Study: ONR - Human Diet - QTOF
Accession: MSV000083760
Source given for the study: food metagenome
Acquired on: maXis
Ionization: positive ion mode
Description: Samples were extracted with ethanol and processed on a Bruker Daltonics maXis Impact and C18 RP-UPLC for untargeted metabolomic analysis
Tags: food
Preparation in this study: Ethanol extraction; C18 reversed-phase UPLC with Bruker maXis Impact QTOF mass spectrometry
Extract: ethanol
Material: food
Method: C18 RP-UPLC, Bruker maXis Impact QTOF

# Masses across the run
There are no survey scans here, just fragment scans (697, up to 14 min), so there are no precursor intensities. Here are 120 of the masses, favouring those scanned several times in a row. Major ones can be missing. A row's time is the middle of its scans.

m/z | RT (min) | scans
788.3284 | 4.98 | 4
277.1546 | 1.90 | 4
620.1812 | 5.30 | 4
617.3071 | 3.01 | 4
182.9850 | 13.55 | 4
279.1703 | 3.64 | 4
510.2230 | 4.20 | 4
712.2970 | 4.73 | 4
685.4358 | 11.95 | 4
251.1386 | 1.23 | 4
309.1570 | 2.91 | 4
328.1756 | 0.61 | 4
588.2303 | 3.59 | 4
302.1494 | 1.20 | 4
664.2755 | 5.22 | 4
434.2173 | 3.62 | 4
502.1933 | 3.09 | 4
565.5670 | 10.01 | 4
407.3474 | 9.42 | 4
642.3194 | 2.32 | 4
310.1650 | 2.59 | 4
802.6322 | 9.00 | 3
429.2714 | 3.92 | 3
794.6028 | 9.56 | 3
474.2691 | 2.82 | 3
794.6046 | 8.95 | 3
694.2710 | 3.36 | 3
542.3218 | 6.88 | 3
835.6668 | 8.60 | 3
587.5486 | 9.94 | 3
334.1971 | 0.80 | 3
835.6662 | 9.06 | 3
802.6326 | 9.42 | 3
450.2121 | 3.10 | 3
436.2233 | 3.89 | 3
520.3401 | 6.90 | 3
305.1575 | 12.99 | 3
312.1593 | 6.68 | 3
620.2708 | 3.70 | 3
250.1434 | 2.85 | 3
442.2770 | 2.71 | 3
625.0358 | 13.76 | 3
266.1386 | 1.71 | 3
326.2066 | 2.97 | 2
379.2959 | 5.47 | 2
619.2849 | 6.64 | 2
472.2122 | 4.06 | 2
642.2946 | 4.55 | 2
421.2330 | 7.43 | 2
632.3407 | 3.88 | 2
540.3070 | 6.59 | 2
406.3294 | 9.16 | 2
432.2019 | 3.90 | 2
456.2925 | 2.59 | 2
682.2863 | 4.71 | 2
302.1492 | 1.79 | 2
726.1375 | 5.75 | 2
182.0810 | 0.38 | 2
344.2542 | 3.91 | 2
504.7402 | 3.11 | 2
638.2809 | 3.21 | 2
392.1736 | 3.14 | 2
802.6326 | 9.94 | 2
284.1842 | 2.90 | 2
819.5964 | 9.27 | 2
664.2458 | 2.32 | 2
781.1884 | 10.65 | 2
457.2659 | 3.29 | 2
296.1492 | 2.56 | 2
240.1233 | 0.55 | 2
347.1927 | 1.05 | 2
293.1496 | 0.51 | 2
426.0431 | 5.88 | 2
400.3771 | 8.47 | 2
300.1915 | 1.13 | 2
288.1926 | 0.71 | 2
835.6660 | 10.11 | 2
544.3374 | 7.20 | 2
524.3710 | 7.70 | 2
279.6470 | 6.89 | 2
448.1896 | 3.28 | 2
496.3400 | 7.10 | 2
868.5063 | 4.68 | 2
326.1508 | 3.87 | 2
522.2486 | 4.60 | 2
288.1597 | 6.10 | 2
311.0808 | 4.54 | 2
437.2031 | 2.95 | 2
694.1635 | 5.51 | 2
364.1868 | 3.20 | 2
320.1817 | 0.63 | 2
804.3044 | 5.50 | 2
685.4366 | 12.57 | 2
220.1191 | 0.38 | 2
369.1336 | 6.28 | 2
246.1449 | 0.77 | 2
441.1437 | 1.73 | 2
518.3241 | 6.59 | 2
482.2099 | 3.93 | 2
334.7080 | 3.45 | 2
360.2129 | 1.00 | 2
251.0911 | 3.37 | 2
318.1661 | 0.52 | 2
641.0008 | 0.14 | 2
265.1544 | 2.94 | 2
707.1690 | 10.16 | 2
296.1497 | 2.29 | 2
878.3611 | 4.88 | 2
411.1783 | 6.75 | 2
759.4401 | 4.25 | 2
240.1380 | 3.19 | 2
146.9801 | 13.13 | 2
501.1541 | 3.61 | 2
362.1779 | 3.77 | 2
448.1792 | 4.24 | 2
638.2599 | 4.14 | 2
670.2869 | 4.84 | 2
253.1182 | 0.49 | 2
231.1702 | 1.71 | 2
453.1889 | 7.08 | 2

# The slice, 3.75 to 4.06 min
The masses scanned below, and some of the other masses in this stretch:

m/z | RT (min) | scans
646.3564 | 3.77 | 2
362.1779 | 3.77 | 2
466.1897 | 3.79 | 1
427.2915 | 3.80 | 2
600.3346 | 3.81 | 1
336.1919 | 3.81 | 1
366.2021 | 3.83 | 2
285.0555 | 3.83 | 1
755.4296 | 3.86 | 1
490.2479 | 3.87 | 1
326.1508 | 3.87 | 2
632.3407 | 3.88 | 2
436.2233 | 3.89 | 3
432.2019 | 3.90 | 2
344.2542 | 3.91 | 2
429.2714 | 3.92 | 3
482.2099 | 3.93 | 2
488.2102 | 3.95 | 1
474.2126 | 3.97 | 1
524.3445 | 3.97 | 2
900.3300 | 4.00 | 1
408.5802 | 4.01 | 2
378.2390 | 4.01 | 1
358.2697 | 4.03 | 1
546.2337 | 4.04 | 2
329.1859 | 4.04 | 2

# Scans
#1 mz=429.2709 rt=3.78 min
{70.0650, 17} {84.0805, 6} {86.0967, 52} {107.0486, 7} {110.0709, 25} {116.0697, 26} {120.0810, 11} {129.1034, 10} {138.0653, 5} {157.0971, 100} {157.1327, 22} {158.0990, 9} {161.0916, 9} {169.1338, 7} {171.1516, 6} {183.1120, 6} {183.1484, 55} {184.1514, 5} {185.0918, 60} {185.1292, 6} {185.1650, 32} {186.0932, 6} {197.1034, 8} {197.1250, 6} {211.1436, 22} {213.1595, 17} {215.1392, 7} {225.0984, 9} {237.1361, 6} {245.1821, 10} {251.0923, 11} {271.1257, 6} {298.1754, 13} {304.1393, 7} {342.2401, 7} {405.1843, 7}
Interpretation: C20H37N4O6+; most likely C20H36N4O6 as [M+H]+. No structure assigned.
Peak assignments:
- 70.0650 C4H8N+
- 84.0805 C5H10N+
- 86.0967 C5H12N+
- 107.0486 C7H7O+
- 110.0709 C5H8N3+
- 116.0697 C5H10NO2+
- 120.0810 C8H10N+
- 138.0653 C6H8N3O+
- 157.0971 C7H13N2O2+
- 157.1327 C8H17N2O+
- 161.0916 C6H13N2O3+
- 169.1338 C9H17N2O+
- 183.1120 C9H15N2O2+
- 183.1484 C10H19N2O+
- 185.0918 C8H13N2O3+
- 185.1292 C9H17N2O2+
- 185.1650 C10H21N2O+
- 197.1034 C8H13N4O2+
- 197.1250 C5H17N4O4+
- 211.1436 C11H19N2O2+
- 213.1595 C11H21N2O2+
- 215.1392 C10H19N2O3+
- 225.0984 C9H13N4O3+
- 298.1754 C14H24N3O4+

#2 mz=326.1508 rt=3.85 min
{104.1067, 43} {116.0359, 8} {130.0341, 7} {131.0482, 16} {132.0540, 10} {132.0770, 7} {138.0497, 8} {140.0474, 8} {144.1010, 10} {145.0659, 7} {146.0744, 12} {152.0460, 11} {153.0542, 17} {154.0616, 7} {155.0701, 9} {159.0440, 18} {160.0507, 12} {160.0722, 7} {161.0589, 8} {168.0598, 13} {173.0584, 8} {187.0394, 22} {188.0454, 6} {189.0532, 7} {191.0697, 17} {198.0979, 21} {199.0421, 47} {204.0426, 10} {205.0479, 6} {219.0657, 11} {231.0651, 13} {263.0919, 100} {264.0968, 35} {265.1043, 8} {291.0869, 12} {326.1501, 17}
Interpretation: Small ions: 155.0701 C8H11O3+, 104.1067 C5H14NO+. No confident formula. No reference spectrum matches.

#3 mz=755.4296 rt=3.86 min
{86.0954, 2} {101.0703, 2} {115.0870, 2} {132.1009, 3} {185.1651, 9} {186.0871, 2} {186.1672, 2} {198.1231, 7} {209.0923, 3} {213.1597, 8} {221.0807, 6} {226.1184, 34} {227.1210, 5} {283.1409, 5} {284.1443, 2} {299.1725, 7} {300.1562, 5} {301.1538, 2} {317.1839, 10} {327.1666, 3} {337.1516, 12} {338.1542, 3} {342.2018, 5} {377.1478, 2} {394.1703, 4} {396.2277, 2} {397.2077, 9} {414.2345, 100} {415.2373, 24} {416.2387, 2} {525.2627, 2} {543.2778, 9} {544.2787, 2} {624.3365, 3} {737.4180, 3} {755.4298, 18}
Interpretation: Tentatively CCC(C)C(NC(=O)C(N)C(C)C)C(=O)NC(CCC(=O)O)C(=O)N1CCCC1C(=O)NC(CCC(N)=O)C(=O)NCC(=O)NC(CC(C)C)C(=O)O or a related isomer (C34H58N8O11, [M+H]+).
Structure candidates for C34H58N8O11 [M+H]+, most likely first:
- CCC(C)C(NC(=O)C(N)C(C)C)C(=O)NC(CCC(=O)O)C(=O)N1CCCC1C(=O)NC(CCC(N)=O)C(=O)NCC(=O)NC(CC(C)C)C(=O)O: 0.20
- something else: 0.80
Peak assignments:
- 185.1651 C10H21N2O+
- 198.1231 C9H16N3O2+
- 213.1597 C11H21N2O2+
- 221.0807 C12H13O4+
- 226.1184 C10H16N3O3+
- 317.1839 C14H21N8O+
- 755.4298 C34H59N8O11+ precursor

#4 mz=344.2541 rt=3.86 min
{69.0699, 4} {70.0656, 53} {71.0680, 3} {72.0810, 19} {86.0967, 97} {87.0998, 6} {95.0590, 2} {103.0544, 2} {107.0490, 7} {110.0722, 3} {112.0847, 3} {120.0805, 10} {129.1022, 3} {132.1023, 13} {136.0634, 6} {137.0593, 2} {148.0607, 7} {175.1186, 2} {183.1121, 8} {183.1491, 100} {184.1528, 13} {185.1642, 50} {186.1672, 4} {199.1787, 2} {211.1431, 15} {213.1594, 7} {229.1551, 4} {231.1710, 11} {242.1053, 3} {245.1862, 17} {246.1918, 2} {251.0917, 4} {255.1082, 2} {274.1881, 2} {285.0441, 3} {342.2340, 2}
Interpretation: C17H34N3O4+; most likely C17H33N3O4 as [M+H]+. No structure assigned.
Peak assignments:
- 70.0656 C4H8N+
- 72.0810 C4H10N+
- 86.0967 C5H12N+
- 107.0490 C7H7O+
- 120.0805 C8H10N+
- 132.1023 C6H14NO2+
- 148.0607 C5H10NO4+
- 183.1121 C9H15N2O2+
- 183.1491 C10H19N2O+
- 185.1642 C10H21N2O+
- 211.1431 C11H19N2O2+
- 213.1594 C11H21N2O2+
- 231.1710 C11H23N2O3+
- 245.1862 C12H25N2O3+ (loss of C5H9NO)

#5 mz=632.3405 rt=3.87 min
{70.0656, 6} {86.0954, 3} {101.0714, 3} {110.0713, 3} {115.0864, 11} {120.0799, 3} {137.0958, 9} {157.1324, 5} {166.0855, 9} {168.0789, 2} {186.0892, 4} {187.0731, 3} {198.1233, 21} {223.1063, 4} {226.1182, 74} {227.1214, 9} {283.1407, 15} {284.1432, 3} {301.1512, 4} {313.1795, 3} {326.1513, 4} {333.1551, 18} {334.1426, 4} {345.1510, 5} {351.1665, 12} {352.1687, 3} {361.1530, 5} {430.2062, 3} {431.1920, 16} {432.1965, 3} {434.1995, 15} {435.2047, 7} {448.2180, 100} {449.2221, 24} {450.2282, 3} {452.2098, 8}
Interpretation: C30H46N7O8+; most likely C30H45N7O8 as [M+H]+. No structure assigned. Likely class: Polypeptides.
Structure candidates for C30H45N7O8 [M+H]+, most likely first:
- CCC(C)C(NC(=O)C(C)N)C(=O)N1CCCC1C(=O)NC(CCC(N)=O)C(=O)NCC(=O)NC(Cc1ccccc1)C(=O)O (in silico): 0.13
- something else: 0.87
Peak assignments:
- 70.0656 C4H8N+
- 115.0864 C5H11N2O+
- 137.0958 C9H13O+
- 166.0855 C9H12NO2+
- 198.1233 C9H16N3O2+
- 226.1182 C10H16N3O3+
- 283.1407 C12H19N4O4+
- 301.1512 C12H21N4O5+
- 334.1426 C21H20NO3+
- 345.1510 C12H21N6O6+
- 351.1665 C16H23N4O5+
- 431.1920 C21H27N4O6+
- 434.1995 C15H28N7O8+
- 448.2180 C21H30N5O6+

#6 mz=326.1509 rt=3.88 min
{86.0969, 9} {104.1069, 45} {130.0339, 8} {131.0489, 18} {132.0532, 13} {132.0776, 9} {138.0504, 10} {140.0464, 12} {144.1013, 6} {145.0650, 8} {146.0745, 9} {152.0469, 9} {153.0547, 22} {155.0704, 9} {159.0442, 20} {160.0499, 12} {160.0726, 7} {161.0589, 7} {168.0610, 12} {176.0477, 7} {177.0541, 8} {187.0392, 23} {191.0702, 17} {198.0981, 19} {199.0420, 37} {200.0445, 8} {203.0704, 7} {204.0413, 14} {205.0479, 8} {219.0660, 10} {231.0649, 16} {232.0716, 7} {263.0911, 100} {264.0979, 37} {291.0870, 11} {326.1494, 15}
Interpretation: Small ions: 155.0704 C8H11O3+, 153.0547 C8H9O3+, 104.1069 C5H14NO+, 86.0969 C5H12N+. No confident formula. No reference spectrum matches.

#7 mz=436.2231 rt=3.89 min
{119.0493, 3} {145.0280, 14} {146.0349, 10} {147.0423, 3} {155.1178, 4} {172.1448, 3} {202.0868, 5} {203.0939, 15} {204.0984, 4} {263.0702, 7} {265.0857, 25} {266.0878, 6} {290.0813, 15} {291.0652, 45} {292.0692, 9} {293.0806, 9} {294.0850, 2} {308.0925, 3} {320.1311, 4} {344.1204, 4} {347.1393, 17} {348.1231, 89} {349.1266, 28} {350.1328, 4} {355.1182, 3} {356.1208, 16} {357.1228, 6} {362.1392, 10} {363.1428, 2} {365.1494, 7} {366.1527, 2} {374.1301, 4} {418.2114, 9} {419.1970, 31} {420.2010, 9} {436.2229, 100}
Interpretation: C25H30N3O4+; most likely C25H29N3O4 as [M+H]+. No structure assigned.
Structure candidates for C25H29N3O4 [M+H]+, most likely first:
- Cadabicine, O=C1C=Cc2ccc(O)c(c2)Oc2ccc(cc2)C=CC(=O)NCCCNCCCCN1: 0.28
- O=C1C=Cc2ccc(cc2)Oc2cc(ccc2O)C=CC(=O)NCCCNCCCCN1 (in silico): 0.08
- something else: 0.64
Peak assignments:
- 145.0280 C9H5O2+
- 146.0349 C7H4N3O+
- 155.1178 C8H15N2O+
- 202.0868 C12H12NO2+
- 203.0939 C12H13NO2+•
- 263.0702 C17H11O3+
- 265.0857 C17H13O3+
- 290.0813 C18H12NO3+
- 291.0652 C18H11O4+
- 293.0806 C18H13O4+
- 347.1393 C21H19N2O3+ (loss of C4H11NO)
- 348.1231 C21H18NO4+ (loss of C4H12N2)
- 362.1392 C22H20NO4+ (loss of C3H10N2)
- 365.1494 C21H21N2O4+ (loss of C4H9N)
- 418.2114 C25H28N3O3+ (loss of H2O)
- 419.1970 C25H27N2O4+ (loss of NH3)
- 436.2229 C25H30N3O4+ precursor

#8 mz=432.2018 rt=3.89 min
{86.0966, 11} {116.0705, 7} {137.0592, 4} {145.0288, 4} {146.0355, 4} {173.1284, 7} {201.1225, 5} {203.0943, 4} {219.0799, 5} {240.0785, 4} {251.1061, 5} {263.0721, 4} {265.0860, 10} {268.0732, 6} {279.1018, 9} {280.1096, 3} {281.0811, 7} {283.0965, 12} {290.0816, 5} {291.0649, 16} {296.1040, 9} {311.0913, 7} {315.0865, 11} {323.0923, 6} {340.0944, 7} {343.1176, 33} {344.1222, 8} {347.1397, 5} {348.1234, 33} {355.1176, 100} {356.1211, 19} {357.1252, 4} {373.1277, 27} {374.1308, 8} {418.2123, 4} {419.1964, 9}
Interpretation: Neutral losses: C3H9N to 373.1277. Small ions: 173.1284 C8H17N2O2+, 116.0705 C5H10NO2+, 86.0966 C5H12N+. No confident formula. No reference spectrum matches.

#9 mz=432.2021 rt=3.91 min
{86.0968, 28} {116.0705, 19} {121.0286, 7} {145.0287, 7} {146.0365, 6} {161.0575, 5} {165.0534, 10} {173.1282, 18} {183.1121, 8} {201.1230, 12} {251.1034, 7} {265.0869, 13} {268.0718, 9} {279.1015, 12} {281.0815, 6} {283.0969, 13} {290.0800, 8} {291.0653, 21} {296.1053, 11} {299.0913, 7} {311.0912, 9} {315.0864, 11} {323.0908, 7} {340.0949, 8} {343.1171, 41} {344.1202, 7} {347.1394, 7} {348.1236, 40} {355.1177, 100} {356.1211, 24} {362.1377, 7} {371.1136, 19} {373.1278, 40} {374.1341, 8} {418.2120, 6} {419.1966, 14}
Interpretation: Neutral losses: C3H9N to 373.1278. Small ions: 116.0705 C5H10NO2+, 86.0968 C5H12N+. No confident formula. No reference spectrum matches.

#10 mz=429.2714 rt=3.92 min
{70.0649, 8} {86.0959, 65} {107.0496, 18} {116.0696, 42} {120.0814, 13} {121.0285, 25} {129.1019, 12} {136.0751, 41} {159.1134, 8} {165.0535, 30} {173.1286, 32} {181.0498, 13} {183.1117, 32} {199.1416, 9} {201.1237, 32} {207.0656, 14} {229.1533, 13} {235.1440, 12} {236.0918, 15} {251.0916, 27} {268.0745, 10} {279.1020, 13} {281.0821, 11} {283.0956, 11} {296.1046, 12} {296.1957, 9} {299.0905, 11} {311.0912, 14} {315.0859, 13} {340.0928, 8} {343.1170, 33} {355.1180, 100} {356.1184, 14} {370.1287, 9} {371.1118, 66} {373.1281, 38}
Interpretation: C20H37N4O6+; most likely C20H36N4O6 as [M+H]+. No structure assigned. Likely class: Polypeptides. This scan alone may not settle the call.
Peak assignments:
- 70.0649 C4H8N+
- 86.0959 C5H12N+
- 107.0496 C7H7O+
- 116.0696 C5H10NO2+
- 120.0814 C8H10N+
- 121.0285 C7H5O2+
- 129.1019 C6H13N2O+
- 136.0751 C8H10NO+
- 159.1134 C7H15N2O2+
- 173.1286 C8H17N2O2+
- 183.1117 C9H15N2O2+
- 201.1237 C9H17N2O3+
- 229.1533 C11H21N2O3+
- 235.1440 C13H19N2O2+
- 236.0918 C12H14NO4+
- 296.1957 C15H26N3O3+

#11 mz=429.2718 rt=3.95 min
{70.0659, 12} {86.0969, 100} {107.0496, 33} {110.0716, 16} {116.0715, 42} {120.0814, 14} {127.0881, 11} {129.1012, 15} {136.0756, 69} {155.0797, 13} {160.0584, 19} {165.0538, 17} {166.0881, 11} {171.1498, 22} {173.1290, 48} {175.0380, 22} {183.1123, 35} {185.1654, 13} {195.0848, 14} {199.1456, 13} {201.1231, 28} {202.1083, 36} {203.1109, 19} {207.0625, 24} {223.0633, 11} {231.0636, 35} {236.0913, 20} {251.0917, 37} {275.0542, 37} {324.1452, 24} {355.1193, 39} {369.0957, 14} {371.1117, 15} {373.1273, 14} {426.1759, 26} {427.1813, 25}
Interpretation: C20H37N4O6+; most likely C20H36N4O6 as [M+H]+. No structure assigned. This scan alone may not settle the call.
Peak assignments:
- 70.0659 C4H8N+
- 86.0969 C5H12N+
- 107.0496 C7H7O+
- 110.0716 C5H8N3+
- 116.0715 C5H10NO2+
- 120.0814 C8H10N+
- 129.1012 C6H13N2O+
- 136.0756 C8H10NO+
- 165.0538 C9H9O3+
- 171.1498 C9H19N2O+
- 173.1290 C8H17N2O2+
- 175.0380 C10H7O3+
- 183.1123 C9H15N2O2+
- 185.1654 C10H21N2O+
- 201.1231 C9H17N2O3+
- 223.0633 C14H9NO2+•
- 231.0636 C11H9N3O3+•
- 236.0913 C12H14NO4+

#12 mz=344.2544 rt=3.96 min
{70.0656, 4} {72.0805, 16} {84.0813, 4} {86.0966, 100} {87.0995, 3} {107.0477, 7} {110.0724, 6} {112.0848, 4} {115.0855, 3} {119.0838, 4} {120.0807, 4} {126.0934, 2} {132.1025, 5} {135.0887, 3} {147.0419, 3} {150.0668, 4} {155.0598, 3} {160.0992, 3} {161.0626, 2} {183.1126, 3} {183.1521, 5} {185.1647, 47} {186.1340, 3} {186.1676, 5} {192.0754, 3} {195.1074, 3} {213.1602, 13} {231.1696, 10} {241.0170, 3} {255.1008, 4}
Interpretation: C17H34N3O4+; most likely C17H33N3O4 as [M+H]+. No structure assigned.
Structure candidates for C17H33N3O4 [M+H]+, most likely first:
- Val-Ile-Ile, CCC(C)C(NC(=O)C(NC(=O)C(N)C(C)C)C(C)CC)C(=O)O: 0.06
- Val-Ile-Leu, CCC(C)C(NC(=O)C(N)C(C)C)C(=O)NC(CC(C)C)C(=O)O: 0.04
- Val-Leu-Ile, CCC(C)C(NC(=O)C(CC(C)C)NC(=O)C(N)C(C)C)C(=O)O: 0.03
- something else: 0.87
Peak assignments:
- 70.0656 C4H8N+
- 72.0805 C4H10N+
- 86.0966 C5H12N+
- 132.1025 C6H14NO2+
- 150.0668 C7H8N3O+
- 185.1647 C10H21N2O+
- 213.1602 C11H21N2O2+
- 231.1696 C11H23N2O3+

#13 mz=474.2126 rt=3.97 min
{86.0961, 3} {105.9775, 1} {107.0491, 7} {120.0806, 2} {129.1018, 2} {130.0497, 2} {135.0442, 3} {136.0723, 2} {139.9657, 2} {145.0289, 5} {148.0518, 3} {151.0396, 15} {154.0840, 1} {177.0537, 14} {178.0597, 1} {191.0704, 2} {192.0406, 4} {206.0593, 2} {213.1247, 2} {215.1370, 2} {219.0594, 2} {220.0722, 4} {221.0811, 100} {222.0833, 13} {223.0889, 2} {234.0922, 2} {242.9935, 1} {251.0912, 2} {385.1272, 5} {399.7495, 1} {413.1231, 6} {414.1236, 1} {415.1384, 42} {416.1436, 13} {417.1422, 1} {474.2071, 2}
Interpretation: Best ion formula, uncertain: C25H32NO8+.
Peak assignments:
- 107.0491 C7H7O+
- 145.0289 C9H5O2+
- 151.0396 C8H7O3+
- 177.0537 C10H9O3+
- 221.0811 C12H13O4+
- 385.1272 C21H21O7+ (loss of C4H11NO)
- 415.1384 C22H23O8+ (loss of C3H9N)
- 474.2071 C25H32NO8+ precursor

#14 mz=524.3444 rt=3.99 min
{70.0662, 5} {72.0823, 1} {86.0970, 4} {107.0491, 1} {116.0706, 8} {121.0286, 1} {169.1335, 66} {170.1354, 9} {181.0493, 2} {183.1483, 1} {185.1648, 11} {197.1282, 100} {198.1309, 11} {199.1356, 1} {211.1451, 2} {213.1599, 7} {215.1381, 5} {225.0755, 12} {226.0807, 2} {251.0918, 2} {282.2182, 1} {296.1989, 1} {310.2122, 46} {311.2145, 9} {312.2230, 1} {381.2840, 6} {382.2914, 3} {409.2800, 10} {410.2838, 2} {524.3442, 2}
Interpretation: C26H46N5O6+; most likely C26H45N5O6 as [M+H]+. No structure assigned.
Structure candidates for C26H45N5O6 [M+H]+, most likely first:
- CC(C)CC(NC(=O)C(N)C(C)C)C(=O)N1CCCC1C(=O)NC(C(=O)N1CCCC1C(=O)O)C(C)C: 0.45
- CCC(C)C(NC(=O)C(N)C(C)C)C(=O)N1CCCC1C(=O)NC(C(=O)N1CCCC1C(=O)O)C(C)C (in silico): 0.05
- something else: 0.50
Peak assignments:
- 116.0706 C5H10NO2+
- 169.1335 C9H17N2O+
- 185.1648 C10H21N2O+
- 197.1282 C10H17N2O2+
- 213.1599 C11H21N2O2+
- 215.1381 C10H19N2O3+
- 225.0755 C11H13O5+
- 310.2122 C16H28N3O3+
- 381.2840 C20H37N4O3+
- 409.2800 C21H37N4O4+
- 524.3442 C26H46N5O6+ precursor

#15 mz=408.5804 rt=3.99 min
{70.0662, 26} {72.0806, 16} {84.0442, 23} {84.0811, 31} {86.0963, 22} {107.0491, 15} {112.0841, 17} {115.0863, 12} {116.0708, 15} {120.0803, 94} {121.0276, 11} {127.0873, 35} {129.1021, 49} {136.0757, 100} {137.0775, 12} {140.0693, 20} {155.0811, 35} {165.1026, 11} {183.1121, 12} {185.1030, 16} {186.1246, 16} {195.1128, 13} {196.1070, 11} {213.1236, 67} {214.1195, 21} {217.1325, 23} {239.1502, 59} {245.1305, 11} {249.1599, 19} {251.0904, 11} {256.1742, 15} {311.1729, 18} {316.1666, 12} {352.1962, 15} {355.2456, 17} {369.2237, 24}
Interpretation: Small ions: 136.0757 C8H10NO+, 129.1021 C6H13N2O+, 120.0803 C8H10N+, 116.0708 C5H10NO2+, 115.0863 C5H11N2O+, 107.0491 C7H7O+, 86.0963 C5H12N+, 84.0811 C5H10N+, 84.0442 C4H6NO+, 72.0806 C4H10N+. No confident formula. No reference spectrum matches.

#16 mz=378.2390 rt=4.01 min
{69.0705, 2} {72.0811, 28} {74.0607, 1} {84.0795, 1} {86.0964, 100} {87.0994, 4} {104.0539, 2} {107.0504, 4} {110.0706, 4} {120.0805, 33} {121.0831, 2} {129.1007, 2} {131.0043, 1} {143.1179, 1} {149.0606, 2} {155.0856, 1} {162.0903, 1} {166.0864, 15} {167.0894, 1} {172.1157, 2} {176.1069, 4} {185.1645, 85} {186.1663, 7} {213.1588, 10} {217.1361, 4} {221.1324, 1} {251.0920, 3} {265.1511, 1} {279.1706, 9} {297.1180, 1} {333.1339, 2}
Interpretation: C20H32N3O4+; most likely C20H31N3O4 as [M+H]+. No structure assigned.
Structure candidates for C20H31N3O4 [M+H]+, most likely first:
- Val-Leu-Phe, CC(C)CC(NC(=O)C(N)C(C)C)C(=O)NC(Cc1ccccc1)C(=O)O: 0.19
- Val-Ile-Phe, CCC(C)C(NC(=O)C(N)C(C)C)C(=O)NC(Cc1ccccc1)C(=O)O: 0.08
- something else: 0.73
Peak assignments:
- 72.0811 C4H10N+
- 86.0964 C5H12N+
- 120.0805 C8H10N+
- 166.0864 C9H12NO2+
- 176.1069 C11H14NO+
- 185.1645 C10H21N2O+
- 213.1588 C11H21N2O2+
- 279.1706 C15H23N2O3+ (loss of C5H9NO)

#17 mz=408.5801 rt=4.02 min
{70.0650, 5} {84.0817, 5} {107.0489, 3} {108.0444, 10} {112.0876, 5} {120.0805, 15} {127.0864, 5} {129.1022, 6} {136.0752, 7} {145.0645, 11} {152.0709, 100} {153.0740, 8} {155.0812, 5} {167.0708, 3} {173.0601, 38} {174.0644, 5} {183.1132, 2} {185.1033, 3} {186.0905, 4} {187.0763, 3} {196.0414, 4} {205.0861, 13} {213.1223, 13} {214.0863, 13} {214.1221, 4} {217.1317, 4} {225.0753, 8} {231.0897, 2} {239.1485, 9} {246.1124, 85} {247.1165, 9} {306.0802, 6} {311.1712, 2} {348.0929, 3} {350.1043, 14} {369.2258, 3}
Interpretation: Small ions: 152.0709 C8H10NO2+, 129.1022 C6H13N2O+, 127.0864 C6H11N2O+, 120.0805 C8H10N+, 108.0444 C6H6NO+. No confident formula. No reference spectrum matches.

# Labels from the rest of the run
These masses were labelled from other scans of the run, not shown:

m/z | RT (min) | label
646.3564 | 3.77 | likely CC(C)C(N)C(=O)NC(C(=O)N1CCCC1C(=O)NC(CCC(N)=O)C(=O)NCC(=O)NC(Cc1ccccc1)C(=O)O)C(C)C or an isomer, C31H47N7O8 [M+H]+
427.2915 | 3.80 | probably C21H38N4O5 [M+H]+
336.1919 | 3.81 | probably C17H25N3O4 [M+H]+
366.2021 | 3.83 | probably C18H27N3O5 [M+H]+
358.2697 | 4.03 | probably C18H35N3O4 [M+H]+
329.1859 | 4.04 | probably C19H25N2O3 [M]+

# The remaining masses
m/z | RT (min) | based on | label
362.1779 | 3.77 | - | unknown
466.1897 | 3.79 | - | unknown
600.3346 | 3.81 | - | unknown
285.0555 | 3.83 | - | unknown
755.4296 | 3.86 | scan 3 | tentatively CCC(C)C(NC(=O)C(N)C(C)C)C(=O)NC(CCC(=O)O)C(=O)N1CCCC1C(=O)NC(CCC(N)=O)C(=O)NCC(=O)NC(CC(C)C)C(=O)O or an isomer, C34H58N8O11 [M+H]+
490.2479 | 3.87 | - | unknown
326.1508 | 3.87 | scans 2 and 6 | unknown
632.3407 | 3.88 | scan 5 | probably C30H45N7O8 [M+H]+
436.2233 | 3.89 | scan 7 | probably C25H29N3O4 [M+H]+
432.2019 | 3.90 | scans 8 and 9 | unknown
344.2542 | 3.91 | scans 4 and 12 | probably C17H33N3O4 [M+H]+
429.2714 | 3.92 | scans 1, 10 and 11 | probably C20H36N4O6 [M+H]+
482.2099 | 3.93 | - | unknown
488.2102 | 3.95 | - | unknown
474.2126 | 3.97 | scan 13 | tentatively C25H32NO8+
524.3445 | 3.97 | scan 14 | probably C26H45N5O6 [M+H]+
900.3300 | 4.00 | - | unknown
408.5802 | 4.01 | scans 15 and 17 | unknown
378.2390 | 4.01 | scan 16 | probably C20H31N3O4 [M+H]+
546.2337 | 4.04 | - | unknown